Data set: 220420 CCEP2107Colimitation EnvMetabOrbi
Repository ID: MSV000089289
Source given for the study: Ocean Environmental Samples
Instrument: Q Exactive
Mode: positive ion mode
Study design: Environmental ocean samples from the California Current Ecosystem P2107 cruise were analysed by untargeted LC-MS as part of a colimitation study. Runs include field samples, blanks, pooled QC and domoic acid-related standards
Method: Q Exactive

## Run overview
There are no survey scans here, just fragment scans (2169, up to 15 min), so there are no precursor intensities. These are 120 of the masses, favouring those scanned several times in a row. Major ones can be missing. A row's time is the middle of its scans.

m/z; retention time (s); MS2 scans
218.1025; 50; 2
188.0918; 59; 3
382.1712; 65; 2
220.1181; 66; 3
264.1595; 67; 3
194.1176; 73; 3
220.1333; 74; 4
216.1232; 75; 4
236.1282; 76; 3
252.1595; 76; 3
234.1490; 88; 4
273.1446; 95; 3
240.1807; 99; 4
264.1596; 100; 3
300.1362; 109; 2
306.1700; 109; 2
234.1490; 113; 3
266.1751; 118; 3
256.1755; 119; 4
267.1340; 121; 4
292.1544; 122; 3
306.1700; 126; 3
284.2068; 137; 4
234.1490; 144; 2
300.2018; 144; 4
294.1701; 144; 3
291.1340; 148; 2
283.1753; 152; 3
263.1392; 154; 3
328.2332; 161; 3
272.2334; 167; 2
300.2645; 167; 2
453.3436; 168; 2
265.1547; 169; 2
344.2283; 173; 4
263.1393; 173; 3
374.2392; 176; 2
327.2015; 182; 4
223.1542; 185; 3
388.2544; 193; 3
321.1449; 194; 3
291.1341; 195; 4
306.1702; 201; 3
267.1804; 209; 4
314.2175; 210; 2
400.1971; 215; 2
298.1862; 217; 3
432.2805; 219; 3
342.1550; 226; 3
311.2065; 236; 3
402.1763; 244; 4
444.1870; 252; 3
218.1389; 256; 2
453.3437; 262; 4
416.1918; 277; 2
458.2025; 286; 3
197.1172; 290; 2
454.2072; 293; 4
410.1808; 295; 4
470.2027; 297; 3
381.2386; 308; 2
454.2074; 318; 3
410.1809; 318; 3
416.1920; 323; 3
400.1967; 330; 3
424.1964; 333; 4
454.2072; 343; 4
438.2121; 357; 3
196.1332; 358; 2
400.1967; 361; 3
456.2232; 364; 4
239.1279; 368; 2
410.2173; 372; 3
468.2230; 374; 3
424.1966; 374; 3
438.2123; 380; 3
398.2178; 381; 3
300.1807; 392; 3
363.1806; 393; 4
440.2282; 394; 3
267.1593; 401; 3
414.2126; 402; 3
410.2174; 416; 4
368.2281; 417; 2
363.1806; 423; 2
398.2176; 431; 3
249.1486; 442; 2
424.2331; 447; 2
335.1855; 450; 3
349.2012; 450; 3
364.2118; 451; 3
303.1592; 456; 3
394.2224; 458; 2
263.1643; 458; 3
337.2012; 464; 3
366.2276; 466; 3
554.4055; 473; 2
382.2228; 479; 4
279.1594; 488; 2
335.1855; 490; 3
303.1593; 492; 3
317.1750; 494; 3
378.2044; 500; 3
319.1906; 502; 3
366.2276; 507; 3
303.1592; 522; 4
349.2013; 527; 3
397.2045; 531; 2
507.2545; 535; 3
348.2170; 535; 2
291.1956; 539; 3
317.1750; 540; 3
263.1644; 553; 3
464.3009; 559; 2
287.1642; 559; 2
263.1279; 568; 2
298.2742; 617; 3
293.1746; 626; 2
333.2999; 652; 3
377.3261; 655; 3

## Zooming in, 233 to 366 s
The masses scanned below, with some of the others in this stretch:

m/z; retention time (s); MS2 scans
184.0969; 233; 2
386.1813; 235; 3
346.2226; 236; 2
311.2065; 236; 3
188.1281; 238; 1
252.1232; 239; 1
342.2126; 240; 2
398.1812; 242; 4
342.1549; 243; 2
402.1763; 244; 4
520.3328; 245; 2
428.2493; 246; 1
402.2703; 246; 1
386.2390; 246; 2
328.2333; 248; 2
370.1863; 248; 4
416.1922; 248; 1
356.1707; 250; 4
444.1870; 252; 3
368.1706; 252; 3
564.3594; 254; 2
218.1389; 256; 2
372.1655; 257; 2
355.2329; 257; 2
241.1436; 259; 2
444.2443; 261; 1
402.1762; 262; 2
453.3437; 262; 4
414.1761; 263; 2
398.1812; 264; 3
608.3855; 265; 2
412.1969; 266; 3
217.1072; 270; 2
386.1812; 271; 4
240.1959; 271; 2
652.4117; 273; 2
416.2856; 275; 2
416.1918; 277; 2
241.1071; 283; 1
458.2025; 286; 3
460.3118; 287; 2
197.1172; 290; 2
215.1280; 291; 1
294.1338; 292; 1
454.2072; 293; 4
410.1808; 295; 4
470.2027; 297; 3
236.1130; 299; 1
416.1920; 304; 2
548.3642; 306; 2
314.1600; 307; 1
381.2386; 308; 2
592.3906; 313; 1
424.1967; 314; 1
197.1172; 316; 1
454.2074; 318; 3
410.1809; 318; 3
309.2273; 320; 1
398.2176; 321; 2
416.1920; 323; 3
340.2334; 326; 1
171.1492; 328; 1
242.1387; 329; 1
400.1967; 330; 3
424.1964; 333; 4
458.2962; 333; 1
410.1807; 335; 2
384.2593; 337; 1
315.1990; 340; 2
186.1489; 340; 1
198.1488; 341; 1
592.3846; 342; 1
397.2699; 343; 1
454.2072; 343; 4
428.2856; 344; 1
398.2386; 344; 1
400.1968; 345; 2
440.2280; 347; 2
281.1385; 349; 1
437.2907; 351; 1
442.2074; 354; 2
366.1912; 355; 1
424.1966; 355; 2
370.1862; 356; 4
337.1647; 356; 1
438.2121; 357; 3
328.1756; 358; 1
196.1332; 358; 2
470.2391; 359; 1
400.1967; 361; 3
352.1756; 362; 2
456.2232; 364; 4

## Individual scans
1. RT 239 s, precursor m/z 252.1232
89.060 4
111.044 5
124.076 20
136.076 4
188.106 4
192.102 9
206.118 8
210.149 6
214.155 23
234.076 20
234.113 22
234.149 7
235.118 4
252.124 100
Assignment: Ion C13H18NO4+, likely [M+H]+ of C13H17NO4; structure open.
Annotated peaks: 252.124 precursor | 234.113 C13H16NO3+ | 206.118 C12H16NO2+ | 192.102 C11H14NO2+ | 188.106 C12H14NO+ | 136.076 C8H10NO+ | 124.076 C7H10NO+ | 111.044 C6H7O2+ | 89.060 C4H9O2+

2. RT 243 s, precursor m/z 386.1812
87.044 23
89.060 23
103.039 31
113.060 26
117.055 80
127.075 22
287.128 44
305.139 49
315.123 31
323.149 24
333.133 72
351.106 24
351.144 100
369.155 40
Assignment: Ion C18H28NO8+, likely [M+NH4]+ of C18H24O8; structure open.
Annotated peaks: 369.155 C18H25O8+ | 351.144 C18H23O7+ | 333.133 C18H21O6+ | 323.149 C17H23O6+ | 315.123 C18H19O5+ | 305.139 C17H21O5+ | 287.128 C17H19O4+ | 127.075 C7H11O2+ | 117.055 C5H9O3+ | 113.060 C6H9O2+ | 103.039 C4H7O3+ | 89.060 C4H9O2+ | 87.044 C4H7O2+

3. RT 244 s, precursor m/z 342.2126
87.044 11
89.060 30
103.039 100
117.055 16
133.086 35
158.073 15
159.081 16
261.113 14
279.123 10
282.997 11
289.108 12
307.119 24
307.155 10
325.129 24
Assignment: Ion C14H32NO8+, likely [M+NH4]+ of C14H28O8; structure open.
Annotated peaks: 159.081 C11H11O+ | 158.073 C11H10O+• | 117.055 C5H9O3+ | 103.039 C4H7O3+ | 89.060 C4H9O2+ | 87.044 C4H7O2+

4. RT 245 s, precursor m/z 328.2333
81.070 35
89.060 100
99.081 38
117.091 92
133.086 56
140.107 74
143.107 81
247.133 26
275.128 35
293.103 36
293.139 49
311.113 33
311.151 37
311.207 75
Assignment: Composition C14H34NO7+; not identified further.
Annotated peaks: 311.207 C14H31O7+ | 143.107 C8H15O2+ | 117.091 C6H13O2+ | 99.081 C6H11O+ | 89.060 C4H9O2+ | 81.070 C6H9+

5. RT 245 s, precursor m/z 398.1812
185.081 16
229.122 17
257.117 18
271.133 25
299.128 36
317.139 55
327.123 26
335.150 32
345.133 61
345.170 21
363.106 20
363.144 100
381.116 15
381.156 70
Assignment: Ion C19H28NO8+, likely [M+NH4]+ of C19H24O8; structure open.
Annotated peaks: 381.156 C19H25O8+ | 363.144 C19H23O7+ | 345.133 C19H21O6+ | 335.150 C18H23O6+ | 327.123 C19H19O5+ | 317.139 C18H21O5+ | 299.128 C18H19O4+ | 271.133 C17H19O3+ | 257.117 C16H17O3+ | 229.122 C15H17O2+ | 185.081 C9H13O4+

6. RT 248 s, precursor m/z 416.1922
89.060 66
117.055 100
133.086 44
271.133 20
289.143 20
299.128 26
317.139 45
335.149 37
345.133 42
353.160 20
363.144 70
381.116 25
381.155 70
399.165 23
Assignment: Ion C19H30NO9+, likely [M+NH4]+ of C19H26O9; structure open.
Annotated peaks: 399.165 C19H27O9+ | 381.155 C19H25O8+ | 363.144 C19H23O7+ | 353.160 C18H25O7+ | 345.133 C19H21O6+ | 335.149 C18H23O6+ | 317.139 C18H21O5+ | 299.128 C18H19O4+ | 289.143 C17H21O4+ | 271.133 C17H19O3+ | 117.055 C5H9O3+ | 89.060 C4H9O2+

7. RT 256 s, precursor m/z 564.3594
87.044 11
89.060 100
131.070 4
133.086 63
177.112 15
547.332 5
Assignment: [M+NH4]+, C24H50O13, OCCOCCOCCOCCOCCOCCOCCOCCOCCOCCOCCOCCO, dodecaethylene glycol [level 2] Regioisomers cannot be ruled out by MS2. (Organic oxygen compounds > Organooxygen compounds).
Annotated peaks: 547.332 C24H51O13+ | 177.112 C8H17O4+ (piece *CCOCCOCCOCCO) | 131.070 C6H11O3+ | 89.060 C4H9O2+ (piece *CCOCCO) | 87.044 C4H7O2+

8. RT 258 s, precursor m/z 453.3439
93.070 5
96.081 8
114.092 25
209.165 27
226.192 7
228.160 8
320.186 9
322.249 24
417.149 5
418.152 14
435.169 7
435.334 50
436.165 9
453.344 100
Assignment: Composition C24H45N4O4+; not identified further. Likely class: Lactams.
Annotated peaks: 453.344 precursor | 435.334 C24H43N4O3+ | 322.249 C18H32N3O2+ | 228.160 C12H22NO3+ | 226.192 C12H24N3O+ | 209.165 C12H21N2O+ | 114.092 C6H12NO+ | 96.081 C6H10N+ | 93.070 C7H9+

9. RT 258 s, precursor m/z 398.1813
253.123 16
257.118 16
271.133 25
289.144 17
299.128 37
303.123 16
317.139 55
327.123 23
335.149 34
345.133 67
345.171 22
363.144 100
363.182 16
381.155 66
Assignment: Ion C19H28NO8+, likely [M+NH4]+ of C19H24O8; structure open.
Annotated peaks: 381.155 C19H25O8+ | 363.144 C19H23O7+ | 345.133 C19H21O6+ | 335.149 C18H23O6+ | 327.123 C19H19O5+ | 317.139 C18H21O5+ | 303.123 C17H19O5+ | 299.128 C18H19O4+ | 289.144 C17H21O4+ | 271.133 C17H19O3+ | 257.118 C16H17O3+ | 253.123 C17H17O2+

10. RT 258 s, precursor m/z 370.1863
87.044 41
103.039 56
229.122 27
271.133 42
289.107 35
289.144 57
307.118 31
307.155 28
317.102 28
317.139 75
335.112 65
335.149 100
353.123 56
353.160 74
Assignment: Ion C18H28NO7+, likely [M+NH4]+ of C18H24O7; structure open.
Annotated peaks: 353.160 C18H25O7+ | 335.149 C18H23O6+ | 317.139 C18H21O5+ | 307.155 C17H23O5+ | 307.118 C16H19O6+ | 289.144 C17H21O4+ | 289.107 C16H17O5+ | 271.133 C17H19O3+ | 229.122 C15H17O2+ | 103.039 C4H7O3+ | 87.044 C4H7O2+

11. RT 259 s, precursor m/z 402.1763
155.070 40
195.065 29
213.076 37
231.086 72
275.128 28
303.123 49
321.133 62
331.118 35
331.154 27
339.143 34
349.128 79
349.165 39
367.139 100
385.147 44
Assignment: Ion C18H28NO9+, likely [M+NH4]+ of C18H24O9; structure open.
Annotated peaks: 367.139 C18H23O8+ | 349.128 C18H21O7+ | 339.143 C17H23O7+ | 331.118 C18H19O6+ | 321.133 C17H21O6+ | 303.123 C17H19O5+ | 275.128 C16H19O4+ | 231.086 C10H15O6+ | 213.076 C10H13O5+ | 195.065 C10H11O4+ | 155.070 C8H11O3+

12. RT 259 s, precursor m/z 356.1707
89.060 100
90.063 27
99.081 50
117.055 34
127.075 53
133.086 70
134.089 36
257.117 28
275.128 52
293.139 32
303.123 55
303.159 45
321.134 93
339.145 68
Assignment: Composition C17H26NO7+; not identified further.
Annotated peaks: 339.145 C17H23O7+ | 321.134 C17H21O6+ | 303.123 C17H19O5+ | 293.139 C16H21O5+ | 275.128 C16H19O4+ | 257.117 C16H17O3+ | 127.075 C7H11O2+ | 117.055 C5H9O3+ | 99.081 C6H11O+ | 89.060 C4H9O2+

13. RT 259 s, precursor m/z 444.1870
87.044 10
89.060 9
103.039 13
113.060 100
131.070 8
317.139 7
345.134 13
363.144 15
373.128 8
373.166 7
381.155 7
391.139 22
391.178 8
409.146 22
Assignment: Ion C20H30NO10+, likely [M+NH4]+ of C20H26O10; structure open.
Annotated peaks: 391.139 C20H23O8+ | 381.155 C19H25O8+ | 373.128 C20H21O7+ | 363.144 C19H23O7+ | 345.134 C19H21O6+ | 317.139 C18H21O5+ | 131.070 C6H11O3+ | 113.060 C6H9O2+ | 103.039 C4H7O3+ | 89.060 C4H9O2+ | 87.044 C4H7O2+

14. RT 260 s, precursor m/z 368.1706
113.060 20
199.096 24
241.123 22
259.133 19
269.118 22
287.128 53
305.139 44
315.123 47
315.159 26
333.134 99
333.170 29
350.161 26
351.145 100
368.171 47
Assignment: Composition C18H26NO7+; not identified further.
Annotated peaks: 368.171 precursor | 351.145 C18H23O7+ | 350.161 C18H24NO6+ | 333.134 C18H21O6+ | 315.123 C18H19O5+ | 305.139 C17H21O5+ | 287.128 C17H19O4+ | 269.118 C17H17O3+ | 259.133 C16H19O3+ | 241.123 C16H17O2+ | 199.096 C10H15O4+ | 113.060 C6H9O2+

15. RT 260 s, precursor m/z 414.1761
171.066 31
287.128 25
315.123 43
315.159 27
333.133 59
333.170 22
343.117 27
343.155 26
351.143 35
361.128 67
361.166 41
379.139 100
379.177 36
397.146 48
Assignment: Ion C19H28NO9+, likely [M+NH4]+ of C19H24O9; structure open.
Annotated peaks: 379.139 C19H23O8+ | 361.128 C19H21O7+ | 351.143 C18H23O7+ | 343.117 C19H19O6+ | 333.133 C18H21O6+ | 315.123 C18H19O5+ | 287.128 C17H19O4+ | 171.066 C8H11O4+

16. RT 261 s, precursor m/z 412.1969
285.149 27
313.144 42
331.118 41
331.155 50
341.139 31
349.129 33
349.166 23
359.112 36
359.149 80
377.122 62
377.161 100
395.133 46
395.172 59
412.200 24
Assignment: Ion C20H30NO8+, likely [M+NH4]+ of C20H26O8; structure open.
Annotated peaks: 412.200 precursor | 395.172 C20H27O8+ | 377.161 C20H25O7+ | 359.149 C20H23O6+ | 349.166 C19H25O6+ | 349.129 C18H21O7+ | 341.139 C20H21O5+ | 331.155 C19H23O5+ | 331.118 C18H19O6+ | 313.144 C19H21O4+ | 285.149 C18H21O3+

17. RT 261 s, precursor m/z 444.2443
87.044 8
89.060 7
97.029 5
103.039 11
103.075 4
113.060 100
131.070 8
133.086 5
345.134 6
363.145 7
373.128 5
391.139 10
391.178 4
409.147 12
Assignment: Ion C18H38NO11+, likely [M+NH4]+ of C18H34O11; structure open.
Annotated peaks: 131.070 C6H11O3+ | 113.060 C6H9O2+ | 103.075 C5H11O2+ | 103.039 C4H7O3+ | 97.029 C5H5O2+ | 89.060 C4H9O2+ | 87.044 C4H7O2+

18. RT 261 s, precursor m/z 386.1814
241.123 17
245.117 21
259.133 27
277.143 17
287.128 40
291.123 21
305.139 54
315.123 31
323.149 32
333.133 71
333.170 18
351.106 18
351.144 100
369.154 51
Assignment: Ion C18H28NO8+, likely [M+NH4]+ of C18H24O8; structure open.
Annotated peaks: 369.154 C18H25O8+ | 351.144 C18H23O7+ | 333.133 C18H21O6+ | 323.149 C17H23O6+ | 315.123 C18H19O5+ | 305.139 C17H21O5+ | 291.123 C16H19O5+ | 287.128 C17H19O4+ | 277.143 C16H21O4+ | 259.133 C16H19O3+ | 245.117 C15H17O3+ | 241.123 C16H17O2+

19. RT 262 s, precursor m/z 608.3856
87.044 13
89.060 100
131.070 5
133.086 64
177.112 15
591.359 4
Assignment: C26H54O14, [M+NH4]+: HO-PEG13-OH or an isomer (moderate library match). OCCOCCOCCOCCOCCOCCOCCOCCOCCOCCOCCOCCOCCO.
Annotated peaks: 177.112 C8H17O4+ | 89.060 C4H9O2+ | 87.044 C4H7O2+

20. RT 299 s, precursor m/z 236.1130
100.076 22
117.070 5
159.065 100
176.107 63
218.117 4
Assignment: Composition C9H18NO6+; not identified further.
Annotated peaks: 159.065 C7H11O4+

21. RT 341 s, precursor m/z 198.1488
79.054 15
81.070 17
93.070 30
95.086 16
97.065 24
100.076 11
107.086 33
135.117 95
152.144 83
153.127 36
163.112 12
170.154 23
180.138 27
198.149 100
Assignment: Composition C11H20NO2+; not identified further.
Annotated peaks: 198.149 precursor | 180.138 C11H18NO+ | 170.154 C10H20NO+ | 163.112 C11H15O+ | 153.127 C10H17O+ | 152.144 C10H18N+ | 135.117 C10H15+ | 107.086 C8H11+ | 100.076 C5H10NO+ | 97.065 C6H9O+ | 95.086 C7H11+ | 93.070 C7H9+ | 81.070 C6H9+ | 79.054 C6H7+

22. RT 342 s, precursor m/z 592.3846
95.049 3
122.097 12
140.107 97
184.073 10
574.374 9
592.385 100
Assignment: Best ion formula, uncertain: C33H54NO8+.
Annotated peaks: 592.385 precursor | 574.374 C33H52NO7+ | 140.107 C8H14NO+ | 122.097 C8H12N+

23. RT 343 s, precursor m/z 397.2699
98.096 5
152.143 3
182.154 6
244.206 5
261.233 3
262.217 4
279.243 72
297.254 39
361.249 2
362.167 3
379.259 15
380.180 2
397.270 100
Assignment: Ion C21H37N2O5+, likely [M+H]+ of C21H36N2O5; structure open.
Annotated peaks: 397.270 precursor | 379.259 C21H35N2O4+ | 297.254 C17H33N2O2+ | 279.243 C17H31N2O+ | 262.217 C17H28NO+ | 261.233 C17H29N2+ | 244.206 C17H26N+ | 182.154 C11H20NO+ | 98.096 C6H12N+

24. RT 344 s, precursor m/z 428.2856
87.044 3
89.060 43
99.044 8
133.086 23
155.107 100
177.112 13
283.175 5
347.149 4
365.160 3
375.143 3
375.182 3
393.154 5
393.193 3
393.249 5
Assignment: Ion C19H42NO9+, likely [M+NH4]+ of C19H38O9; structure open.
Annotated peaks: 393.249 C19H37O8+ | 283.175 C12H27O7+ | 177.112 C8H17O4+ | 155.107 C9H15O2+ | 99.044 C5H7O2+ | 89.060 C4H9O2+

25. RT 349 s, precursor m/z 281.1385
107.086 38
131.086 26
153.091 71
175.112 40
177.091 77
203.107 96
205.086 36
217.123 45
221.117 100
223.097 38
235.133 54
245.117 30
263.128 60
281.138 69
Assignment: Ion C15H21O5+, likely [M+H]+ of C15H20O5; structure open.
Annotated peaks: 281.138 precursor | 263.128 C15H19O4+ | 245.117 C15H17O3+ | 235.133 C14H19O3+ | 223.097 C12H15O4+ | 221.117 C13H17O3+ | 217.123 C14H17O2+ | 205.086 C12H13O3+ | 203.107 C13H15O2+ | 177.091 C11H13O2+ | 175.112 C12H15O+ | 153.091 C9H13O2+ | 131.086 C10H11+ | 107.086 C8H11+

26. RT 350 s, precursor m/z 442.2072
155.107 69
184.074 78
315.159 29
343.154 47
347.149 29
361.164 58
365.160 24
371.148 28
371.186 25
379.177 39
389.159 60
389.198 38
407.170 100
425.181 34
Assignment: Formula only (level 4): C21H28O9, [M+NH4]+.
Annotated peaks: 425.181 C21H29O9+ | 407.170 C21H27O8+ | 379.177 C20H27O7+ | 371.148 C21H23O6+ | 365.160 C19H25O7+ | 361.164 C20H25O6+ | 347.149 C19H23O6+ | 343.154 C20H23O5+ | 315.159 C19H23O4+ | 155.107 C9H15O2+

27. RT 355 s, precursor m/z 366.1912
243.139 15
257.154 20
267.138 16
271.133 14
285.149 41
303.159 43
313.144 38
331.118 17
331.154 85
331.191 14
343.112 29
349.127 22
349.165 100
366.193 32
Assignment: Composition C19H28NO6+; not identified further.
Annotated peaks: 366.193 precursor | 349.165 C19H25O6+ | 331.154 C19H23O5+ | 313.144 C19H21O4+ | 303.159 C18H23O4+ | 285.149 C18H21O3+ | 271.133 C17H19O3+ | 267.138 C18H19O2+ | 257.154 C17H21O2+ | 243.139 C16H19O2+

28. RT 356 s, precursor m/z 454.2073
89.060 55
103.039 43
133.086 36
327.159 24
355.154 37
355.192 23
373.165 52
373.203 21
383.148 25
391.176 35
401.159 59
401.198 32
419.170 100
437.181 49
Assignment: Ion C22H32NO9+, likely [M+NH4]+ of C22H28O9; structure open.
Annotated peaks: 437.181 C22H29O9+ | 419.170 C22H27O8+ | 401.159 C22H25O7+ | 391.176 C21H27O7+ | 373.165 C21H25O6+ | 355.154 C21H23O5+ | 327.159 C20H23O4+ | 103.039 C4H7O3+ | 89.060 C4H9O2+

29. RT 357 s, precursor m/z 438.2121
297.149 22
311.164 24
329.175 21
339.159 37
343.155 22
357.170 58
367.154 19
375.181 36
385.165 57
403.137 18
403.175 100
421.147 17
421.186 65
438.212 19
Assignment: Ion C22H32NO8+, likely [M+NH4]+ of C22H28O8; structure open.
Annotated peaks: 438.212 precursor | 421.186 C22H29O8+ | 403.175 C22H27O7+ | 385.165 C22H25O6+ | 375.181 C21H27O6+ | 367.154 C22H23O5+ | 357.170 C21H25O5+ | 343.155 C20H23O5+ | 339.159 C21H23O4+ | 329.175 C20H25O4+ | 311.164 C20H23O3+ | 297.149 C19H21O3+

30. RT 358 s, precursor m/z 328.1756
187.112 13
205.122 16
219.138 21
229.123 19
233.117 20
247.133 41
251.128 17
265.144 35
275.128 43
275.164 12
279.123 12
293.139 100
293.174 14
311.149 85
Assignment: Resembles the [M+NH4]+ spectrum of Ambrosic acid (C=C(C(=O)O)C1CC2(C)C(=O)CCC23OC1CC3C, m/z 282.1700); the precursor differs by +CH2O2. That gives C16H22O6 ([M+NH4]+). The formula is firmer than the structure.
Annotated peaks: 311.149 C16H23O6+ | 293.139 C16H21O5+ | 275.128 C16H19O4+ | 265.144 C15H21O4+ | 247.133 C15H19O3+ | 233.117 C14H17O3+ | 229.123 C15H17O2+ | 219.138 C14H19O2+ | 205.122 C13H17O2+ | 187.112 C13H15O+

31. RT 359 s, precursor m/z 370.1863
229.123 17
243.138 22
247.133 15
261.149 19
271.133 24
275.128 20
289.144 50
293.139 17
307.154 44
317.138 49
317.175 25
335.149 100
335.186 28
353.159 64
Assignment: Ion C18H28NO7+, likely [M+NH4]+ of C18H24O7; structure open.
Annotated peaks: 353.159 C18H25O7+ | 335.149 C18H23O6+ | 317.138 C18H21O5+ | 307.154 C17H23O5+ | 293.139 C16H21O5+ | 289.144 C17H21O4+ | 275.128 C16H19O4+ | 271.133 C17H19O3+ | 261.149 C16H21O3+ | 247.133 C15H19O3+ | 243.138 C16H19O2+ | 229.123 C15H17O2+

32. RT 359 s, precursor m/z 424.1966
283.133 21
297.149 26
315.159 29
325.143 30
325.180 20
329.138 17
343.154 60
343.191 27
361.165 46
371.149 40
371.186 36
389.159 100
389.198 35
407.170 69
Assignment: Ion C21H30NO8+, likely [M+NH4]+ of C21H26O8; structure open.
Annotated peaks: 407.170 C21H27O8+ | 389.159 C21H25O7+ | 371.149 C21H23O6+ | 361.165 C20H25O6+ | 343.154 C20H23O5+ | 329.138 C19H21O5+ | 325.143 C20H21O4+ | 315.159 C19H23O4+ | 297.149 C19H21O3+ | 283.133 C18H19O3+

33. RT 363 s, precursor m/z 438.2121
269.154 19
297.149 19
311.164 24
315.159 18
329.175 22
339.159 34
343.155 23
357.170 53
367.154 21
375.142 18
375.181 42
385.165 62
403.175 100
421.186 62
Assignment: Ion C22H32NO8+, likely [M+NH4]+ of C22H28O8; structure open.
Annotated peaks: 421.186 C22H29O8+ | 403.175 C22H27O7+ | 385.165 C22H25O6+ | 375.181 C21H27O6+ | 367.154 C22H23O5+ | 357.170 C21H25O5+ | 343.155 C20H23O5+ | 339.159 C21H23O4+ | 329.175 C20H25O4+ | 315.159 C19H23O4+ | 311.164 C20H23O3+ | 297.149 C19H21O3+ | 269.154 C18H21O2+

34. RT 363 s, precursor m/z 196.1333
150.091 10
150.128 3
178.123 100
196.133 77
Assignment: Composition C11H18NO2+; not identified further.
Annotated peaks: 196.133 precursor | 178.123 C11H16NO+ | 150.091 C9H12NO+

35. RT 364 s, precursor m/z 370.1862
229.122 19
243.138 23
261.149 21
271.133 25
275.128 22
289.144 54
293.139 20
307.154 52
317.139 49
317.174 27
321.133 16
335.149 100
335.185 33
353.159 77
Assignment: Ion C18H28NO7+, likely [M+NH4]+ of C18H24O7; structure open.
Annotated peaks: 353.159 C18H25O7+ | 335.149 C18H23O6+ | 321.133 C17H21O6+ | 317.139 C18H21O5+ | 307.154 C17H23O5+ | 293.139 C16H21O5+ | 289.144 C17H21O4+ | 275.128 C16H19O4+ | 271.133 C17H19O3+ | 261.149 C16H21O3+ | 243.138 C16H19O2+ | 229.122 C15H17O2+

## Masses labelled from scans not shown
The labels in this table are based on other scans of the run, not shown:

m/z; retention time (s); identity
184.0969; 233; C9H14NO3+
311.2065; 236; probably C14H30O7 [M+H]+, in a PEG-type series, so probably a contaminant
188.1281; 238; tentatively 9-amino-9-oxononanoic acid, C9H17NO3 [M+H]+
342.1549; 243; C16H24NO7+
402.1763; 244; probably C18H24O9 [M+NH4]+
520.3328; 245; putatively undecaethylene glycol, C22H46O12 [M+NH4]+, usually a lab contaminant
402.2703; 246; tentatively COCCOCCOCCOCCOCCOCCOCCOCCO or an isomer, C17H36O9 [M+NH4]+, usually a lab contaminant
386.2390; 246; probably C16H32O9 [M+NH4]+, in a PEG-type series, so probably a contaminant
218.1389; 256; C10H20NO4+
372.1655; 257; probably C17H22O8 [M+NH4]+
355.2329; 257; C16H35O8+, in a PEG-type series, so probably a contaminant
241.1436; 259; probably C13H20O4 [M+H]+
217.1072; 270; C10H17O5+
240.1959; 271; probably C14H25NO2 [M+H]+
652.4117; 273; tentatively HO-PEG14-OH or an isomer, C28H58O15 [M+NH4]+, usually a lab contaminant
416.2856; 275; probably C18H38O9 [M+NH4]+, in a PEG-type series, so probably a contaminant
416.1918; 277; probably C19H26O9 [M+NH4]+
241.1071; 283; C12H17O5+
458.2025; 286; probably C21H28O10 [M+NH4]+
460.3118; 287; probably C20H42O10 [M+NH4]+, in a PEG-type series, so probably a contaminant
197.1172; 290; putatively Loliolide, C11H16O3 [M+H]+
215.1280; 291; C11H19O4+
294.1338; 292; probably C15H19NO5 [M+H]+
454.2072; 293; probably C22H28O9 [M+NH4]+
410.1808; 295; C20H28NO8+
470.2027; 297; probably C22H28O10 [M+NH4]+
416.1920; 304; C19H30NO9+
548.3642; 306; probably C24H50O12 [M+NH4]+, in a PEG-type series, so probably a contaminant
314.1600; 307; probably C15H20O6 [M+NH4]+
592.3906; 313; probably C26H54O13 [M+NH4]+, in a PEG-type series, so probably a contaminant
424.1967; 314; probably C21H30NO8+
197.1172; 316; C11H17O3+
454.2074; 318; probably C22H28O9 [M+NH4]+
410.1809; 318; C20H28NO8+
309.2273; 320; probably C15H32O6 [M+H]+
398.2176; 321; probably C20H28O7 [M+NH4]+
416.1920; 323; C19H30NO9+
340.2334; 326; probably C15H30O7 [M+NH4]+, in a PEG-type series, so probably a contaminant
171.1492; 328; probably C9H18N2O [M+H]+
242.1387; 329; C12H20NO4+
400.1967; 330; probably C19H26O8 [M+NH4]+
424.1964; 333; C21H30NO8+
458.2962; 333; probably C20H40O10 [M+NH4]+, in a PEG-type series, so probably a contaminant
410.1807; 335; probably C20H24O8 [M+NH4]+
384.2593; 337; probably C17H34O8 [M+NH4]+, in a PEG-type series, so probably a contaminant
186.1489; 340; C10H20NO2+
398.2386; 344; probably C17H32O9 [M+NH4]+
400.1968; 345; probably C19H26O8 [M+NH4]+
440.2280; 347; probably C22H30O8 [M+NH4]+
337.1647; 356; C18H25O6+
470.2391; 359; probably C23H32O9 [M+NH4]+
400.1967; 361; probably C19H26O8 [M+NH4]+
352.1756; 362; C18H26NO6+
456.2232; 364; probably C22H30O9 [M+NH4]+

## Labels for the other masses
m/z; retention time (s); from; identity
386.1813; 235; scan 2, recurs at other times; probably C18H24O8 [M+NH4]+ (perhaps background, or a peak's tail)
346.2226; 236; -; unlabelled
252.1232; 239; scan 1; probably C13H17NO4 [M+H]+
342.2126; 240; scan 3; probably C14H28O8 [M+NH4]+, in a PEG-type series, so probably a contaminant
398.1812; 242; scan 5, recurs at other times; probably C19H24O8 [M+NH4]+ (perhaps background, or a peak's tail)
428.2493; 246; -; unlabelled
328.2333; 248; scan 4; C14H34NO7+, in a PEG-type series, so probably a contaminant
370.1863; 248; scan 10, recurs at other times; probably C18H24O7 [M+NH4]+ (perhaps background, or a peak's tail)
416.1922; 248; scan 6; probably C19H26O9 [M+NH4]+
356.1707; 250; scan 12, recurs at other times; C17H26NO7+ (perhaps background, or a peak's tail)
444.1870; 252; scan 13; probably C20H26O10 [M+NH4]+
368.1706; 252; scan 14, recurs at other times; C18H26NO7+ (perhaps background, or a peak's tail)
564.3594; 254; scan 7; putatively dodecaethylene glycol, C24H50O13 [M+NH4]+, usually a lab contaminant
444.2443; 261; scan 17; probably C18H34O11 [M+NH4]+
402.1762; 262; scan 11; probably C18H24O9 [M+NH4]+
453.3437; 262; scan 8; C24H45N4O4+
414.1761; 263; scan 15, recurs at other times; probably C19H24O9 [M+NH4]+ (perhaps background, or a peak's tail)
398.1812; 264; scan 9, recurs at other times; probably C19H24O8 [M+NH4]+ (perhaps background, or a peak's tail)
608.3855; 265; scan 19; tentatively HO-PEG13-OH or an isomer, C26H54O14 [M+NH4]+, usually a lab contaminant
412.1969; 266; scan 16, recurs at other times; probably C20H26O8 [M+NH4]+ (perhaps background, or a peak's tail)
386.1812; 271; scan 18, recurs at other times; probably C18H24O8 [M+NH4]+ (perhaps background, or a peak's tail)
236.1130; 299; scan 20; C9H18NO6+
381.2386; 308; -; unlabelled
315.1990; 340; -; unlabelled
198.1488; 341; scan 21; C11H20NO2+
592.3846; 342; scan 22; tentatively C33H54NO8+
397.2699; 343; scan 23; probably C21H36N2O5 [M+H]+
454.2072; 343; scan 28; probably C22H28O9 [M+NH4]+
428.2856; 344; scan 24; probably C19H38O9 [M+NH4]+, in a PEG-type series, so probably a contaminant
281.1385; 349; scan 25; probably C15H20O5 [M+H]+
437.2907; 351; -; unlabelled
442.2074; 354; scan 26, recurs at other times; probably C21H28O9 [M+NH4]+ (perhaps background, or a peak's tail)
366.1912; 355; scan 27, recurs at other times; C19H28NO6+ (perhaps background, or a peak's tail)
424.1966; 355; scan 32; probably C21H26O8 [M+NH4]+
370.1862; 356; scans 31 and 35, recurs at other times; probably C18H24O7 [M+NH4]+ (perhaps background, or a peak's tail)
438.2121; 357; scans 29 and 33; probably C22H28O8 [M+NH4]+
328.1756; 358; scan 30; probably C16H22O6 [M+NH4]+
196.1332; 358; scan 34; C11H18NO2+